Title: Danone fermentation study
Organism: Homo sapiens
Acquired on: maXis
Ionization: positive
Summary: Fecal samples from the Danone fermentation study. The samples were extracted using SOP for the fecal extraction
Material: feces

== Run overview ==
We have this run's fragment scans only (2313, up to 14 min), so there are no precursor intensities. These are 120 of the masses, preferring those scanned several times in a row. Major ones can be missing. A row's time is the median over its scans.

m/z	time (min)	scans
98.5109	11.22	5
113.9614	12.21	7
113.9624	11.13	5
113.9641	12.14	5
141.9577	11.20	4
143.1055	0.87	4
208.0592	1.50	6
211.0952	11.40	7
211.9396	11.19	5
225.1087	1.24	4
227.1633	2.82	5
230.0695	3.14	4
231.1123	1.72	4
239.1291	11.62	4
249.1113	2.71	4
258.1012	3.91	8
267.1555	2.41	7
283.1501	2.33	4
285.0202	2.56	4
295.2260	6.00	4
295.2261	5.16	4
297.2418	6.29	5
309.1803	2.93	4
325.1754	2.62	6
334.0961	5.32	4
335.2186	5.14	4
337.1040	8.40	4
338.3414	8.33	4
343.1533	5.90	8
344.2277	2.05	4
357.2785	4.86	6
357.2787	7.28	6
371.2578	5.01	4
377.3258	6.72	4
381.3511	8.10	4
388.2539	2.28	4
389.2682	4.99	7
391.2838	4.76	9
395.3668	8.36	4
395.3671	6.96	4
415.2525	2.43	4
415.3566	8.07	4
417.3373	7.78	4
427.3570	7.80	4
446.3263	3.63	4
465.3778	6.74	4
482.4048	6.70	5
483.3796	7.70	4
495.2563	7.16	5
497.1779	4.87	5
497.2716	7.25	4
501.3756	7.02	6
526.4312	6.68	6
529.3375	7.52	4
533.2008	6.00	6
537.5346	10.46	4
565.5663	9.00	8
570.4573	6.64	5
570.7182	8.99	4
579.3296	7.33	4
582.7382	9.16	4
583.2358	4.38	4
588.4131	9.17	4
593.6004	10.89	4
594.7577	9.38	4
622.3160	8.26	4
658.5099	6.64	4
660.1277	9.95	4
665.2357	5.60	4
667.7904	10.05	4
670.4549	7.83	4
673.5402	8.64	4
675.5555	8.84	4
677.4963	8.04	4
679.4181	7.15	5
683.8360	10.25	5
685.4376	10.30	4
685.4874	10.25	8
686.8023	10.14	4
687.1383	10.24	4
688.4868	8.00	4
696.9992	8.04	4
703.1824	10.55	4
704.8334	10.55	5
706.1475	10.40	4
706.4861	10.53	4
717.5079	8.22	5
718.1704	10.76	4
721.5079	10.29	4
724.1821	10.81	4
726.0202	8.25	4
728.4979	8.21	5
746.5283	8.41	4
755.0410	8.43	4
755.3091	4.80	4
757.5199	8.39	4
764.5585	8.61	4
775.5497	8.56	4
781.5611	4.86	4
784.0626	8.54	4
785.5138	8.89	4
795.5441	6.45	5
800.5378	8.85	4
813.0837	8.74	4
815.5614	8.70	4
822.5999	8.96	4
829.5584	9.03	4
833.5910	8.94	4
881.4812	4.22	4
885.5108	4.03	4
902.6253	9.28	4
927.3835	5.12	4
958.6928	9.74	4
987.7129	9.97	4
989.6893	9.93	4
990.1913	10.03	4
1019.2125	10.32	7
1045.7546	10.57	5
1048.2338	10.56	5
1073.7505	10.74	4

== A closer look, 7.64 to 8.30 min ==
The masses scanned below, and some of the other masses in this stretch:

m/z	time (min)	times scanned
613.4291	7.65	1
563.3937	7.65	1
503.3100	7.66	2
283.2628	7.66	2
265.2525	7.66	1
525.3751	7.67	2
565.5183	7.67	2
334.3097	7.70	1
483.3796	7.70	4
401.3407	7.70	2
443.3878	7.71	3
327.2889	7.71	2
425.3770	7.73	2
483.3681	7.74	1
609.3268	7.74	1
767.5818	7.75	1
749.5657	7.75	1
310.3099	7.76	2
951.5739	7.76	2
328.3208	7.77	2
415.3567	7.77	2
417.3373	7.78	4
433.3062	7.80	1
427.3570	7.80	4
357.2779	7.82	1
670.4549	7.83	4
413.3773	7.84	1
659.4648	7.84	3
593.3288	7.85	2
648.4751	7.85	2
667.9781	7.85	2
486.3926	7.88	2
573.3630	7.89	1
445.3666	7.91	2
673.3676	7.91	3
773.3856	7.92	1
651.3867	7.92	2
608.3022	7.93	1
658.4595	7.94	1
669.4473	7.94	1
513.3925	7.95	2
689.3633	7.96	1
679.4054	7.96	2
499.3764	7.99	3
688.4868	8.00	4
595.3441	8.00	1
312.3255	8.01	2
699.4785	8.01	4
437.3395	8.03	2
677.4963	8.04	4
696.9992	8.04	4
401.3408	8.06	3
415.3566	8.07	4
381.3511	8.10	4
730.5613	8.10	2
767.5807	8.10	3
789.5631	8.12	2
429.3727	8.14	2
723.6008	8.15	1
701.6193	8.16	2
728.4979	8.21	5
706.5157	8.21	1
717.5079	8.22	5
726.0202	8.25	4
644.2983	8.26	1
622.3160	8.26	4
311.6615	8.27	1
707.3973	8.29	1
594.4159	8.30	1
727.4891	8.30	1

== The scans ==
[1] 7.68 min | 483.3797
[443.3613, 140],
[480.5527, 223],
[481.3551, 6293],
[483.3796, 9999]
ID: Ion formula probably C30H52NaO3+. This scan alone may not settle the call.

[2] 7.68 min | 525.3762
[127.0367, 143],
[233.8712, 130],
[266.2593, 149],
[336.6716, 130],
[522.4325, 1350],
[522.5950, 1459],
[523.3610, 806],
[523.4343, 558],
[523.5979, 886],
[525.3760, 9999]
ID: Formula: undetermined. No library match.

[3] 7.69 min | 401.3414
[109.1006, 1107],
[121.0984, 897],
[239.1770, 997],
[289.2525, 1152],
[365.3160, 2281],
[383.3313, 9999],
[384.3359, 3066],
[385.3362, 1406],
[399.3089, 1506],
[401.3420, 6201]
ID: Low-mass fragments fit 109.1006 C8H13+. Formula: undetermined. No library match.

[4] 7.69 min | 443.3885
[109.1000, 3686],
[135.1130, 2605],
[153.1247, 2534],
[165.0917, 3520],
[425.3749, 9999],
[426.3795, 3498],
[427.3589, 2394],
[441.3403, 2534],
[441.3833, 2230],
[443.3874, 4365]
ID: The ion is C30H51O2+. Some main peaks are unassigned, so the spectrum may be mixed.

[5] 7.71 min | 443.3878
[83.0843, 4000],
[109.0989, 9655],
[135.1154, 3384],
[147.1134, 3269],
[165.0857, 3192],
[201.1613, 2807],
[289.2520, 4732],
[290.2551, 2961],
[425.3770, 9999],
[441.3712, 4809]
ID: Low-mass fragments fit 135.1154 C10H15+, 83.0843 C6H11+. Formula: undetermined. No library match.

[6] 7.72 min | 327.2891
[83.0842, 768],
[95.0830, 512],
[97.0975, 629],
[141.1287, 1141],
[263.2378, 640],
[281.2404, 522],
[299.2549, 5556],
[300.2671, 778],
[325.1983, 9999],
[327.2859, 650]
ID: Ion formula probably C20H39O3+. Some main peaks are unassigned, so the spectrum may be mixed.

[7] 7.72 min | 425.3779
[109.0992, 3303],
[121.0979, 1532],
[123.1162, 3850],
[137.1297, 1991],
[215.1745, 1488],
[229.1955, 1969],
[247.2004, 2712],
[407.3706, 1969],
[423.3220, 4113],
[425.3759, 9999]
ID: Ion formula probably C30H49O+.

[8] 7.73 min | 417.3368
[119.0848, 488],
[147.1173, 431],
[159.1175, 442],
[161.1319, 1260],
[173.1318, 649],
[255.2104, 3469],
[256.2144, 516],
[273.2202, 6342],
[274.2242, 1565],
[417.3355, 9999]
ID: The ion is C27H45O3+. This scan alone may not settle the call.
Peak assignments:
  119.0848 C9H11+
  161.1319 C12H17+
  173.1318 C13H17+
  273.2202 C19H29O+
  417.3355 C27H45O3+ (precursor)
Chance of each structure for C27H44O3 [M+H]+:
  Tigogenin, CC1CCC2(OC1)OC1CC3C4CCC5CC(O)CCC5(C)C4CCC3(C)C1C2C 0.24
  CC1=C(CCC(C)CO)OC2CC3C4CCC5CC(O)CCC5(C)C4CCC3(C)C12 0.12
  CC1CCC2(OC1)OC1CC3C4CCC5CCC(O)CC5(C)C4CCC3(C)C1C2C 0.11
  CC(C)C=CC1(O)OC2CC3C4CCC5CC(O)CCC5(C)C4CCC3(C)C2C1C 0.07
  CC1CCC2(OC1)OC1CC3C4CCC5CCCCC5(C)C4CC(O)C3(C)C1C2C 0.05
  something else 0.41

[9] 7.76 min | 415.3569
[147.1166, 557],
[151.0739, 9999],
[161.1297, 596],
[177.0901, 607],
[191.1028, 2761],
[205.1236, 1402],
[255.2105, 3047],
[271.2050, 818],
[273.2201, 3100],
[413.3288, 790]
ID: Ion formula probably C28H47O2+. Likely class: Prenol lipids.
Peak assignments:
  147.1166 C11H15+
  151.0739 C9H11O2+
  177.0901 C11H13O2+
  273.2201 C19H29O+
Chance of each structure for C28H46O2 [M+H]+:
  CC(C)=CCCC(C)CCCC(C)CCCC1(C)CCc2cc(O)c(C)c(C)c2O1 0.14
  CC(=CCCC(C)CCCC1(C)CCc2cc(O)c(C)c(C)c2O1)CCCC(C)C 0.12
  CC(=CCCC1(C)CCc2cc(O)c(C)c(C)c2O1)CCCC(C)CCCC(C)C 0.12
  CC(=CCCC(C)CCCC1(C)CCc2c(C)c(O)cc(C)c2O1)CCCC(C)C 0.11
  CC(C)=CCCC(C)CCCC(C)CCCC1(C)CCc2c(C)c(O)cc(C)c2O1 0.06
  something else 0.45

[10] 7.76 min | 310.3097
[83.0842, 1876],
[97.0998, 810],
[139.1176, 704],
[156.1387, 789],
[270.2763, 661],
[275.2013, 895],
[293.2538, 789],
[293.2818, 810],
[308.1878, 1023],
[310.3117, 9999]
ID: Mass differences fit NH3 to 293.2818. Low-mass fragments fit 97.0998 C7H13+, 83.0842 C6H11+. Formula: undetermined. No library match.

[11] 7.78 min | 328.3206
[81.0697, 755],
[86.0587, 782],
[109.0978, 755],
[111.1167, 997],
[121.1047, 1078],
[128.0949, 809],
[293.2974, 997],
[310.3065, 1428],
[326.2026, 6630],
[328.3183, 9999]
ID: The ion is C20H42NO2+.

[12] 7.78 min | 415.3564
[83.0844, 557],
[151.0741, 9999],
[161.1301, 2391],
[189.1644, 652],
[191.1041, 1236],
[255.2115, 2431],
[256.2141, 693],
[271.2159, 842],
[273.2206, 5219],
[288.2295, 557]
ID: Ion C28H47O2+, likely [M+H]+ of C28H46O2; structure open.

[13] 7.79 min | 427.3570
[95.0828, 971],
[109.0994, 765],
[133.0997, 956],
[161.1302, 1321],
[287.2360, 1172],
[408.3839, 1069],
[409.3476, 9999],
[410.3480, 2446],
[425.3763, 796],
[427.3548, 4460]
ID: Ion formula probably C29H47O2+.

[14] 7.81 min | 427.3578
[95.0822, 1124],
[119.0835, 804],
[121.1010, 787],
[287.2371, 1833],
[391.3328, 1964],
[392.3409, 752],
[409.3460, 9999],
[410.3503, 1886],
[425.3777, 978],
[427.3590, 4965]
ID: The ion is C29H47O2+. This scan alone may not settle the call.

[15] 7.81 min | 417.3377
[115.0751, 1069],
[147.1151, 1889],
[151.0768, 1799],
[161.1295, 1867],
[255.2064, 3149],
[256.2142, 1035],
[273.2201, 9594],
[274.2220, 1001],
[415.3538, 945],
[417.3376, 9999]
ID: Low-mass fragments fit 147.1151 C11H15+, 115.0751 C6H11O2+. Formula: undetermined. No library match.

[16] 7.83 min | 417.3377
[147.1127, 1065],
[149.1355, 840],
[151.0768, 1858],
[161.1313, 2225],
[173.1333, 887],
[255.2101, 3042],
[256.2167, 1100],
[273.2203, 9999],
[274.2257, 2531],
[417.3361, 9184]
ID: Low-mass fragments fit 161.1313 C12H17+. Formula: undetermined. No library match.

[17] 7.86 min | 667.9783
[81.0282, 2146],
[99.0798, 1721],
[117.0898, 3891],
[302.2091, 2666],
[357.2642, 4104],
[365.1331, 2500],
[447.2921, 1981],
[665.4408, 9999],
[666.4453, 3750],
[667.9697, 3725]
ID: Low-mass fragments fit 99.0798 C6H11O+. Formula: undetermined. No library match.

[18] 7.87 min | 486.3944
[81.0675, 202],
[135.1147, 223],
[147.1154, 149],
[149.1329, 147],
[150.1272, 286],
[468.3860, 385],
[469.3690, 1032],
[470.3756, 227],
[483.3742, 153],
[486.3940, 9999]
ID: Low-mass fragments fit 150.1272 C10H16N+, 147.1154 C11H15+. Formula: undetermined. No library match.

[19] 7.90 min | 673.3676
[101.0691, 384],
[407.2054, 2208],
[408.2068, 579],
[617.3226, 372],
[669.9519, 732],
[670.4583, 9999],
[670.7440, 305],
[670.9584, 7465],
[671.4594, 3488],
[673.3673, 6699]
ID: Ion formula probably C39H54NaO8+. This ion alone may not settle the call. Some main peaks are unassigned, so the spectrum may be mixed.

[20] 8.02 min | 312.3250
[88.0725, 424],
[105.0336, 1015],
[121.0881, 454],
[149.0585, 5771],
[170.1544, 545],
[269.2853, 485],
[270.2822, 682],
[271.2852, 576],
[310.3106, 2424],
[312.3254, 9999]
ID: The ion is C20H42NO+. This scan alone may not settle the call.

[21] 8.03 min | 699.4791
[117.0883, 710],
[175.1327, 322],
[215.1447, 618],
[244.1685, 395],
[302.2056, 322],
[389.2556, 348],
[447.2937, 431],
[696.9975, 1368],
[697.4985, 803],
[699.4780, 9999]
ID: Ion formula probably C40H68NaO8+. This ion alone may not settle the call.

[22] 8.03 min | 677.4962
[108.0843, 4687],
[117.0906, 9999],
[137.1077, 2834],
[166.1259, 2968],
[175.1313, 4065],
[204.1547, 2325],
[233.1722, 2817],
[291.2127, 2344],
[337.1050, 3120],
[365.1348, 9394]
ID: Ion formula probably C40H69O8+. This scan alone may not settle the call.

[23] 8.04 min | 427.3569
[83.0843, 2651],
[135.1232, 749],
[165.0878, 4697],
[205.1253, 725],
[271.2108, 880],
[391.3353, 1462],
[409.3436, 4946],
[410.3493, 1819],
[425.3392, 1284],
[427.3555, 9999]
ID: The ion is C29H47O2+.

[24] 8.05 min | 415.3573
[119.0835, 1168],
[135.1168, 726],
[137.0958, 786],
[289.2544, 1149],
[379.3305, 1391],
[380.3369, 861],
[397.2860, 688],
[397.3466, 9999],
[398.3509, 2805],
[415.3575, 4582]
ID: Ion formula probably C28H47O2+. This scan alone may not settle the call.

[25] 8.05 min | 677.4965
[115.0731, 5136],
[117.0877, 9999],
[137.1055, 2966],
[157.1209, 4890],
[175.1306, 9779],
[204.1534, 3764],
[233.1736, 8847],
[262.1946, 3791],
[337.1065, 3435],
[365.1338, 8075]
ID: Ion formula probably C40H69O8+. This scan alone may not settle the call.

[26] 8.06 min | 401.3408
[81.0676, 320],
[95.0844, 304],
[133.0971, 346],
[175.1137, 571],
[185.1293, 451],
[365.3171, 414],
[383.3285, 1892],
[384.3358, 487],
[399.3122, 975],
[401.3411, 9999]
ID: Mass differences fit H2O to 383.3285, 2 H2O to 365.3171. Low-mass fragments fit 95.0844 C7H11+. Formula: undetermined. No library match.

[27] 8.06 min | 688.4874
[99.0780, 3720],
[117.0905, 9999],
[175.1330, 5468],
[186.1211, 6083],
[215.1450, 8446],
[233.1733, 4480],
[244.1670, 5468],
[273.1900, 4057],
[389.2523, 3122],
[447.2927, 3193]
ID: Low-mass fragments fit 117.0905 C6H13O2+. Formula: undetermined. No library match.

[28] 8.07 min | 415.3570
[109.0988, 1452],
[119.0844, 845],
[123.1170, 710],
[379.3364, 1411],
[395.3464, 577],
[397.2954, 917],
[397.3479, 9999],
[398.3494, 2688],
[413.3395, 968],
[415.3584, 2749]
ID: Ion formula probably C28H47O2+. This scan alone may not settle the call.

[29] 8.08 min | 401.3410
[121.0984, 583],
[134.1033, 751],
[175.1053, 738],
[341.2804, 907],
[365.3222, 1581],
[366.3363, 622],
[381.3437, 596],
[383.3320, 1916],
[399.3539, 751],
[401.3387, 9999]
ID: The ion is C27H45O2+.

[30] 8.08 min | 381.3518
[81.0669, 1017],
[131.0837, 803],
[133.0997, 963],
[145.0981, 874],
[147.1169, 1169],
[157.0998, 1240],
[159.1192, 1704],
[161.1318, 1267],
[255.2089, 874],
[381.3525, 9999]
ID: Low-mass fragments fit 161.1318 C12H17+, 157.0998 C12H13+, 133.0997 C10H13+. Formula: undetermined. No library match.

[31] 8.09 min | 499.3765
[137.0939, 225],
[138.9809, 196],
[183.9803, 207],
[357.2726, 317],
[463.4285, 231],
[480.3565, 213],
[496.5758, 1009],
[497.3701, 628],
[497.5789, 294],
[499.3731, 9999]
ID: Ion formula probably C30H52NaO4+. This scan alone may not settle the call.

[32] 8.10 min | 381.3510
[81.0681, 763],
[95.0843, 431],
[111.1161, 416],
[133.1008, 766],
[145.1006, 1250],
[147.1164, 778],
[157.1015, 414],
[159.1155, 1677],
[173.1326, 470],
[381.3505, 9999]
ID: Ion C28H45+, likely [M+H-2H2O]+ of C28H48O2; structure open.
Peak assignments:
  95.0843 C7H11+
  111.1161 C8H15+
  133.1008 C10H13+
  145.1006 C11H13+
  147.1164 C11H15+
  159.1155 C12H15+
  381.3505 C28H45+ (precursor)
Chance of each structure for C28H48O2 [M+H-2H2O]+:
  CC(C)C(C)CCC(C)C1CCC2C3C(O)C=C4CC(O)CCC4(C)C3CCC12C 0.10
  something else 0.90

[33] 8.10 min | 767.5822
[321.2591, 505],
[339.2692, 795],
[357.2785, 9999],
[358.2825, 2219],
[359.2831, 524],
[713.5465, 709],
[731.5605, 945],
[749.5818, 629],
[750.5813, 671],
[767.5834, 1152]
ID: The ion is C48H79O7+. This scan alone may not settle the call.

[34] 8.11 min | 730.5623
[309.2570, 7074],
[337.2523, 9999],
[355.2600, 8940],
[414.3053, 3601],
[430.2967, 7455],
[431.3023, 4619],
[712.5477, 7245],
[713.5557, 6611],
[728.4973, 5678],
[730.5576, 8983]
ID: Ion formula probably C44H76NO7+. This scan alone may not settle the call.

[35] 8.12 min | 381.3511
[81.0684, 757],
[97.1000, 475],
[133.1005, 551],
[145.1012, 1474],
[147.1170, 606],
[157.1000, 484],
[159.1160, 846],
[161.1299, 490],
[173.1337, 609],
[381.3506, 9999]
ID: Ion formula probably C28H45+. This scan alone may not settle the call.

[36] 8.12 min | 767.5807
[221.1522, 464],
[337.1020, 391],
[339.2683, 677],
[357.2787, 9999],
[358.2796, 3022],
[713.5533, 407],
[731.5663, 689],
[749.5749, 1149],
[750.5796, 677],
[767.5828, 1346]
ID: The ion is C48H79O7+. This scan alone may not settle the call.

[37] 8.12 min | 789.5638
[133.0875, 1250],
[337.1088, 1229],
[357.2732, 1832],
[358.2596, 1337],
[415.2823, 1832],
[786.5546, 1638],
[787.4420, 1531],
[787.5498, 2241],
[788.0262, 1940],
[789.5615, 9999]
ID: Ion formula probably C48H78NaO7+. This scan alone may not settle the call.

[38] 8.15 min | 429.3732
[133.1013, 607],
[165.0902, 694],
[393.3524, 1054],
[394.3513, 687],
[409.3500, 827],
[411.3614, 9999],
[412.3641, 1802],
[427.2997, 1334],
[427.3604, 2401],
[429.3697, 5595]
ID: Ion formula probably C29H49O2+. This scan alone may not settle the call.

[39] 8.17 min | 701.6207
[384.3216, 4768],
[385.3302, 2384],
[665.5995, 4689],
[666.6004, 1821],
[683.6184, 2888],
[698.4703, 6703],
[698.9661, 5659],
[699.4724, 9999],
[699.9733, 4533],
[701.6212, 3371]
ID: Ion formula probably C44H81N2O4+.

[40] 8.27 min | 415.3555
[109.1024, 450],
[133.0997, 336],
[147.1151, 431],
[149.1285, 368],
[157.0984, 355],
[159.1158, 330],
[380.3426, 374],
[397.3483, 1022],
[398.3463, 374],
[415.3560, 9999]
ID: The ion is C28H47O2+.

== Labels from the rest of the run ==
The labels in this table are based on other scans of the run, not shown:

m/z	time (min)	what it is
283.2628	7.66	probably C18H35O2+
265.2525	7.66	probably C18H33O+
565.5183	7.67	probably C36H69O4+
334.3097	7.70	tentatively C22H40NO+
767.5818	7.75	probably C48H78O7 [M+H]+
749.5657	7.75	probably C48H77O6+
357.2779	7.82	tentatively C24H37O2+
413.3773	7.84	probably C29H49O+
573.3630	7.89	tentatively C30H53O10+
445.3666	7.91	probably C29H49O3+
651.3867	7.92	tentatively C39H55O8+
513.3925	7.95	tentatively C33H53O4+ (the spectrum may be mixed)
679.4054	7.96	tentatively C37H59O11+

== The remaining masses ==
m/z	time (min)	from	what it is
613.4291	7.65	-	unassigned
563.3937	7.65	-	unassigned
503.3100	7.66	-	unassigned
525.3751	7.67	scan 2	unassigned
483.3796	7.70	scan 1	tentatively C30H52NaO3+
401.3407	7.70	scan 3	unassigned
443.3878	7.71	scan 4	probably C30H51O2+ (the spectrum may be mixed)
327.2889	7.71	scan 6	tentatively C20H39O3+ (the spectrum may be mixed)
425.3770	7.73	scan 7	tentatively C30H49O+
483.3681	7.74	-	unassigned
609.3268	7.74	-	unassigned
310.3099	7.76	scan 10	unassigned
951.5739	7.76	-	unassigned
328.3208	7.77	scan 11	probably C20H42NO2+
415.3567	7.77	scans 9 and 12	probably C28H46O2 [M+H]+
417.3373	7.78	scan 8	probably C27H45O3+
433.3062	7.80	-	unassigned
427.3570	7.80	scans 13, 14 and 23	tentatively C29H47O2+
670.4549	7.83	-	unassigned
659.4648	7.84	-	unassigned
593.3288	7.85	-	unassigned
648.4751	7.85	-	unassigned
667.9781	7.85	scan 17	unassigned
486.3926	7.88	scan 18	unassigned
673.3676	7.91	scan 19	tentatively C39H54NaO8+ (the spectrum may be mixed)
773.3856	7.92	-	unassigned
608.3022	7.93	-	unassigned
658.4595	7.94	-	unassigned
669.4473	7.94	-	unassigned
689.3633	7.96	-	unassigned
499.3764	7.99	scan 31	tentatively C30H52NaO4+
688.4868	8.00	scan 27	unassigned
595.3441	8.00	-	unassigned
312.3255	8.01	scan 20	probably C20H42NO+
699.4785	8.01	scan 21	tentatively C40H68NaO8+
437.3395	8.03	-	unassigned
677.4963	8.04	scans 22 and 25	tentatively C40H69O8+
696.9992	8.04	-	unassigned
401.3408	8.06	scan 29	probably C27H45O2+
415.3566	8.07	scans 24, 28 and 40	tentatively C28H47O2+
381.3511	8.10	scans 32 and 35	probably C28H48O2 [M+H-2H2O]+
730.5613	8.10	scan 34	tentatively C44H76NO7+
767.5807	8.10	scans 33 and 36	probably C48H79O7+
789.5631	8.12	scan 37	tentatively C48H78NaO7+
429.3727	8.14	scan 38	tentatively C29H49O2+
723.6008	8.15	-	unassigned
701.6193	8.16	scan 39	tentatively C44H81N2O4+
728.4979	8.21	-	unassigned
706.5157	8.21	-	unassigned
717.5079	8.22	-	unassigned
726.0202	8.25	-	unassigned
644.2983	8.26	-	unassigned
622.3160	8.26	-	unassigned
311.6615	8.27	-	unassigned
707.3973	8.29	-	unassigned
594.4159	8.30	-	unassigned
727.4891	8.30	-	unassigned